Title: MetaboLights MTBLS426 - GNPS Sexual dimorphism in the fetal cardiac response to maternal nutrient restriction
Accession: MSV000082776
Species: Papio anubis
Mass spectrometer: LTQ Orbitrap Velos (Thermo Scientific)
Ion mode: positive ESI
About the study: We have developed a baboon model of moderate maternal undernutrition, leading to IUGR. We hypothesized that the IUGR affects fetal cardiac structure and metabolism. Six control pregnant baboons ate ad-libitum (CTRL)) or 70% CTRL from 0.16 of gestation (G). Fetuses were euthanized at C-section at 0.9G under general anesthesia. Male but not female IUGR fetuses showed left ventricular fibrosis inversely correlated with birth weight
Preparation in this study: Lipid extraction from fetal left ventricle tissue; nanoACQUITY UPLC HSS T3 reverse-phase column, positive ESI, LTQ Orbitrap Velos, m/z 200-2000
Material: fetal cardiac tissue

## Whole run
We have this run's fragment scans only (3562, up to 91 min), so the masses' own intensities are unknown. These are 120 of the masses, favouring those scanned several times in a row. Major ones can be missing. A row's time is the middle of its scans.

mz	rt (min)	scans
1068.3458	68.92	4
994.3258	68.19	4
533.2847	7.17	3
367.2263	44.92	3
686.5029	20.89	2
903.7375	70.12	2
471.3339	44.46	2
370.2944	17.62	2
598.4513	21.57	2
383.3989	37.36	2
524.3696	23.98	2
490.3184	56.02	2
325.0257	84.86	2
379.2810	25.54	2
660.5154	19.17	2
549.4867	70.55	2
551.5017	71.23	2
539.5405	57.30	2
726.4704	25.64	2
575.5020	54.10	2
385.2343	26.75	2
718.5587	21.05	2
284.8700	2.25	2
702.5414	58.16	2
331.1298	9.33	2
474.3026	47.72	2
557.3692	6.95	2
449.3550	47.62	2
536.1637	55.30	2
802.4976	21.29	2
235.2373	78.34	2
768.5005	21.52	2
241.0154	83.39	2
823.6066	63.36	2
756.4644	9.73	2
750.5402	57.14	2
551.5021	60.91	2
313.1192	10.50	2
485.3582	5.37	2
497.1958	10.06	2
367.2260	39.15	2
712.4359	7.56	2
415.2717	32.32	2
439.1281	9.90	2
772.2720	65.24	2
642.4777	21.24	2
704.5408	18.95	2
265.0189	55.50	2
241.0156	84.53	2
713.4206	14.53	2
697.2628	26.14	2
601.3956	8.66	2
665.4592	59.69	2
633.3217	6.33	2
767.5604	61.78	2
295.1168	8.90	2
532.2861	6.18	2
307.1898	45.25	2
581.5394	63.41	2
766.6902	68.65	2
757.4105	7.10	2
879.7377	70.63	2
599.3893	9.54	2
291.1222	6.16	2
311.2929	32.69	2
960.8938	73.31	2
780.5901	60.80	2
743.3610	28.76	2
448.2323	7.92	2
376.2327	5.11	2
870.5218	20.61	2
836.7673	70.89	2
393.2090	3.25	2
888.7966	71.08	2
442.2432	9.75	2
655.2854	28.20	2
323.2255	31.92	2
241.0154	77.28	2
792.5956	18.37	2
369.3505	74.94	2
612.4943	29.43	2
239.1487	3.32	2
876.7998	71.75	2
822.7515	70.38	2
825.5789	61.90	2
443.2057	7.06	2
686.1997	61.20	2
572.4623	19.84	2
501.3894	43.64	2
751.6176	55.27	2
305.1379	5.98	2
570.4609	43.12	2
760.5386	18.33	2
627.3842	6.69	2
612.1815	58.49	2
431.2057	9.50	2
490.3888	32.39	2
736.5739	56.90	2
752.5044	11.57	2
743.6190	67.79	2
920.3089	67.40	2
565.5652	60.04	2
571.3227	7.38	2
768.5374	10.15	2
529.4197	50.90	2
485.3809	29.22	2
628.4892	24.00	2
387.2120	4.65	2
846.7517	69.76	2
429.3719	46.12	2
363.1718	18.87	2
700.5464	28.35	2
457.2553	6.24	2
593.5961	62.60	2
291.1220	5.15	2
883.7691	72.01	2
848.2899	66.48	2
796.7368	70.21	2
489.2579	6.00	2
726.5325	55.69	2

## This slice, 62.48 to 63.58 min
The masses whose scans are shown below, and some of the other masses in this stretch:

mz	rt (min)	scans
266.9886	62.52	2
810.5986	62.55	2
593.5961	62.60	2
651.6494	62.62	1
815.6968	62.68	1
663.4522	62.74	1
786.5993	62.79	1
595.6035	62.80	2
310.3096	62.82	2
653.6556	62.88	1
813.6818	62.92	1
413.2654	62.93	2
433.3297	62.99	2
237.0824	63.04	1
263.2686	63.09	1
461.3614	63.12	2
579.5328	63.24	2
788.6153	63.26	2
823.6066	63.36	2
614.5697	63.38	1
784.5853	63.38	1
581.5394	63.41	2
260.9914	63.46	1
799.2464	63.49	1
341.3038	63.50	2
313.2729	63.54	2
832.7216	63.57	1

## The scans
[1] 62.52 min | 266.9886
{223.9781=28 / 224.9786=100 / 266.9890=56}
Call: Likely inorganic or metal-containing ion.

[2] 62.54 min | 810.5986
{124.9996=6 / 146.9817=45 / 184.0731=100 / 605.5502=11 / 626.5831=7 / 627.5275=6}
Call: Likely the lipid PC 38:4 (C46H84NO8P, [M+H]+). A better scan would help confirm this.
Annotated peaks: 124.9996: C2H6O4P+; 184.0731: C5H15NO4P+; 605.5502: C39H73O4+

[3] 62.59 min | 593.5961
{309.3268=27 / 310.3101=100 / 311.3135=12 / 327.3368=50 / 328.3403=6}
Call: Likely CCCCCCCCCCCCCCCCCC(=O)NCCNC(=O)CCCCCCCCCCCCCCCCC or a close isomer (C38H76N2O2, [M+H]+). Class: Fatty Acyls.
Annotated peaks: 309.3268: C20H41N2+; 310.3101: C20H40NO+; 327.3368: C20H43N2O+

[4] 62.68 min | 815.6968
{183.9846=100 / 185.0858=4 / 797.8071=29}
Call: Best ion formula, uncertain: C47H96N2O6P+. Much of the strong signal is not assigned to this ion.

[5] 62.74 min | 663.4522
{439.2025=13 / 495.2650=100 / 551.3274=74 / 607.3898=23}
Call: Likely Tris(2,4-di-tert-butylphenyl)phosphate, CC(C)(C)c1ccc(OP(=O)(Oc2ccc(C(C)(C)C)cc2C(C)(C)C)Oc2ccc(C(C)(C)C)cc2C(C)(C)C)c(C(C)(C)C)c1 (C42H63O4P, [M+H]+).
Annotated peaks: 439.2025: C26H32O4P+; 495.2650: C30H40O4P+; 551.3274: C34H48O4P+; 607.3898: C38H56O4P+ (loss of C4H8)
Ranked candidates for C42H63O4P [M+H]+: Tris(2,4-di-tert-butylphenyl)phosphate, CC(C)(C)c1ccc(OP(=O)(Oc2ccc(C(C)(C)C)cc2C(C)(C)C)Oc2ccc(C(C)(C)C)cc2C(C)(C)C)c(C(C)(C)C)c1 80%; tris(3,5-ditert-butylphenyl) phosphate, CC(C)(C)c1cc(OP(=O)(Oc2cc(C(C)(C)C)cc(C(C)(C)C)c2)Oc2cc(C(C)(C)C)cc(C(C)(C)C)c2)cc(C(C)(C)C)c1 4%; something else 16%

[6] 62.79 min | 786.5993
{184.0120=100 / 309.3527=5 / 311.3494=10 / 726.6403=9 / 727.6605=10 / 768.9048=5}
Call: Best ion formula, uncertain: C44H85NO8P+. Class: Glycerophospholipids.
Annotated peaks: 309.3527: C22H45+

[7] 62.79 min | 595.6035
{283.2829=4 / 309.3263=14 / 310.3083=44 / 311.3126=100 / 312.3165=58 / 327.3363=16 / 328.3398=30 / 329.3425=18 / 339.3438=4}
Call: Best ion formula, uncertain: C38H77N2O2+. What was isolated is the M+2 isotope of that ion.

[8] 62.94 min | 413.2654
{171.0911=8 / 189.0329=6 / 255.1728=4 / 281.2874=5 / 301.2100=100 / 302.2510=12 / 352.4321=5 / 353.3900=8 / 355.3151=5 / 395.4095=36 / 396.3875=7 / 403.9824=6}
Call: Best ion formula, uncertain: C24H38NaO4+. Much of the strong signal is not assigned to this ion.

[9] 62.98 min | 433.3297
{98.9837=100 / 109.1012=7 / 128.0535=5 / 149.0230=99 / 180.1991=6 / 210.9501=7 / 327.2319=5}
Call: Best ion formula, uncertain: C27H45O4+.

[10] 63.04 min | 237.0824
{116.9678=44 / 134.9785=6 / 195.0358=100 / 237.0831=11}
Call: Likely inorganic or metal-containing ion.

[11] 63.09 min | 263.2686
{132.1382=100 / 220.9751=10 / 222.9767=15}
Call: Best ion formula, uncertain: C14H35N2O2+.
Annotated peaks: 132.1382: C7H18NO+

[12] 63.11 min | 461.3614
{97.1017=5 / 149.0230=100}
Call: Likely formula C29H48O4 ([M+H]+, ion C29H49O4+). Class: Benzene and substituted derivatives.
Annotated peaks: 97.1017: C7H13+; 149.0230: C8H5O3+
Ranked candidates for C29H48O4 [M+H]+: 1-O-decyl 2-O-undecyl benzene-1,2-dicarboxylate, CCCCCCCCCCCOC(=O)c1ccccc1C(=O)OCCCCCCCCCC 28%; 1-O-decyl 2-O-(9-methyldecyl) benzene-1,2-dicarboxylate, CCCCCCCCCCOC(=O)c1ccccc1C(=O)OCCCCCCCCC(C)C 7%; 1-O-hexadecyl 2-O-(3-methylbutyl) benzene-1,2-dicarboxylate, CCCCCCCCCCCCCCCCOC(=O)c1ccccc1C(=O)OCCC(C)C 5%; CCCCCCCCCCCCCCOC(=O)c1ccccc1C(=O)OC(C)CCC(C)C 5%; 2-O-(8-methylnonyl) 1-O-undecyl benzene-1,2-dicarboxylate, CCCCCCCCCCCOC(=O)c1ccccc1C(=O)OCCCCCCCC(C)C 4%; something else 51%

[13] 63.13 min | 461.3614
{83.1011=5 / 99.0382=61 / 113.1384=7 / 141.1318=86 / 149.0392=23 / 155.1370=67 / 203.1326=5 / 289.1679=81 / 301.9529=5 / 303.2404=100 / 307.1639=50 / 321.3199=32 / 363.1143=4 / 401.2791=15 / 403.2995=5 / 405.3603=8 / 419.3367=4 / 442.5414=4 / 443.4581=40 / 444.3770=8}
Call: Best ion formula, uncertain: C29H49O4+. A better scan would help confirm this. Much of the strong signal is not assigned to this ion.

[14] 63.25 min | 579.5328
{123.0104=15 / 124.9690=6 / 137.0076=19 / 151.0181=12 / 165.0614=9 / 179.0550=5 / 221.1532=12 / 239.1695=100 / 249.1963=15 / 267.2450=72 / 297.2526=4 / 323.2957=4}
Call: Composition C37H71O4+; not identified further. A better scan would help confirm this. Much of the strong signal is not assigned to this ion.

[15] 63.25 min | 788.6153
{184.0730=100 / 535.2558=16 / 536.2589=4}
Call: PC 36:1, C44H86NO8P, [M+H]+; phosphatidylcholine by its class-specific fragments.
Annotated peaks: 184.0730: C5H15NO4P+

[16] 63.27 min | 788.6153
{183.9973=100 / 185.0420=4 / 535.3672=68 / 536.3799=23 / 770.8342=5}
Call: Best ion formula, uncertain: C44H87NO8P+.

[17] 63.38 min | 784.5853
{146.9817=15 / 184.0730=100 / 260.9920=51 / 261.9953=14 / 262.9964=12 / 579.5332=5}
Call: Likely formula C44H82NO8P ([M+H]+, ion C44H83NO8P+). Class: Glycerophospholipids.
Annotated peaks: 184.0730: C5H15NO4P+; 579.5332: C37H71O4+

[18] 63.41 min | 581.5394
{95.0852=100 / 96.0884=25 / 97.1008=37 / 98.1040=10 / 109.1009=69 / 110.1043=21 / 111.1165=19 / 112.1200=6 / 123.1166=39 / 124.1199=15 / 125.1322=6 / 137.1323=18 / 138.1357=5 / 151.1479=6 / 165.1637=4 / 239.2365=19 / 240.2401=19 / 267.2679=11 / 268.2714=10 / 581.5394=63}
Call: Small ions: 151.1479 C11H19+, 137.1323 C10H17+, 125.1322 C9H17+, 123.1166 C9H15+, 111.1165 C8H15+, 109.1009 C8H13+, 97.1008 C7H13+, 95.0852 C7H11+. Ranked ion formulas (unconfirmed): C39H69N2O+ 0.11.

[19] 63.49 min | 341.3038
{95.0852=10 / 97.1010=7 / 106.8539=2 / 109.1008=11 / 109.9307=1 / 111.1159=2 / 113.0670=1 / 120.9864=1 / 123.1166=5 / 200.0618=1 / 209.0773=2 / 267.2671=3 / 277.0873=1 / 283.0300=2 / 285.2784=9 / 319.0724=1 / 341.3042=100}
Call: Likely the lipid MG 18:0 (C21H42O4, [M+H-H2O]+).
Annotated peaks: 95.0852: C7H11+; 97.1010: C7H13+; 109.1008: C8H13+; 111.1159: C8H15+; 123.1166: C9H15+; 267.2671: C18H35O+ (loss of C3H6O2); 285.2784: C18H37O2+ (loss of C3H4O); 341.3042: C21H41O3+ precursor

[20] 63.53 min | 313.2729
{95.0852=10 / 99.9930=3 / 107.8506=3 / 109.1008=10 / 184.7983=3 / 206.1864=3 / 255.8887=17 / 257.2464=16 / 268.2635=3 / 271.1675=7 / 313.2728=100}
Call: Best ion formula, uncertain: C19H37O3+.

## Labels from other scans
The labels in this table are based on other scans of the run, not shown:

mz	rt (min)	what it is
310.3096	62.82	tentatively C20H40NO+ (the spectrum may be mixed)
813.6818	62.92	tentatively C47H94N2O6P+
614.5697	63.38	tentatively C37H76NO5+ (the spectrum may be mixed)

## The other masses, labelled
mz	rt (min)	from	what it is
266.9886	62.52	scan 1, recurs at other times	probably an inorganic or metal-containing ion (perhaps background, or a peak's tail)
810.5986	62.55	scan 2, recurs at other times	likely PC 38:4, C46H84NO8P [M+H]+ (perhaps background, or a peak's tail)
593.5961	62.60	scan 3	likely CCCCCCCCCCCCCCCCCC(=O)NCCNC(=O)CCCCCCCCCCCCCCCCC or an isomer, C38H76N2O2 [M+H]+, usually a lab contaminant
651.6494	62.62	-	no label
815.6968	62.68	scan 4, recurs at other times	tentatively C47H96N2O6P+ (the spectrum may be mixed) (perhaps background, or a peak's tail)
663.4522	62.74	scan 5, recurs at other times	likely Tris(2,4-di-tert-butylphenyl)phosphate, C42H63O4P [M+H]+, usually a lab contaminant (perhaps background, or a peak's tail)
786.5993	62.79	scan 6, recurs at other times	tentatively C44H85NO8P+ (perhaps background, or a peak's tail)
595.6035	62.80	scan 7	perhaps an isotope peak of C38H77N2O2+
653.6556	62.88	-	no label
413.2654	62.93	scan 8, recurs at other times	tentatively C24H38NaO4+ (the spectrum may be mixed) (perhaps background, or a peak's tail)
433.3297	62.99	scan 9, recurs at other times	tentatively C27H45O4+ (perhaps background, or a peak's tail)
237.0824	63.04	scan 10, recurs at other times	probably an inorganic or metal-containing ion (perhaps background, or a peak's tail)
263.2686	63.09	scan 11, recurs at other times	tentatively C14H35N2O2+ (perhaps background, or a peak's tail)
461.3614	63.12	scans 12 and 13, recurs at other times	probably C29H48O4 [M+H]+ (perhaps background, or a peak's tail)
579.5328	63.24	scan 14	probably C37H71O4+ (the spectrum may be mixed)
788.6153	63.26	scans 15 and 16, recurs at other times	PC 36:1, C44H86NO8P [M+H]+ (perhaps background, or a peak's tail)
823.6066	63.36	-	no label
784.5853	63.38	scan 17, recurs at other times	probably C44H82NO8P [M+H]+ (perhaps background, or a peak's tail)
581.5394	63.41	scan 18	no label
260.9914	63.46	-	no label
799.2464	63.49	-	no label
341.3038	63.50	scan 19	likely MG 18:0, C21H42O4 [M+H-H2O]+
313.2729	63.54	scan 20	tentatively C19H37O3+
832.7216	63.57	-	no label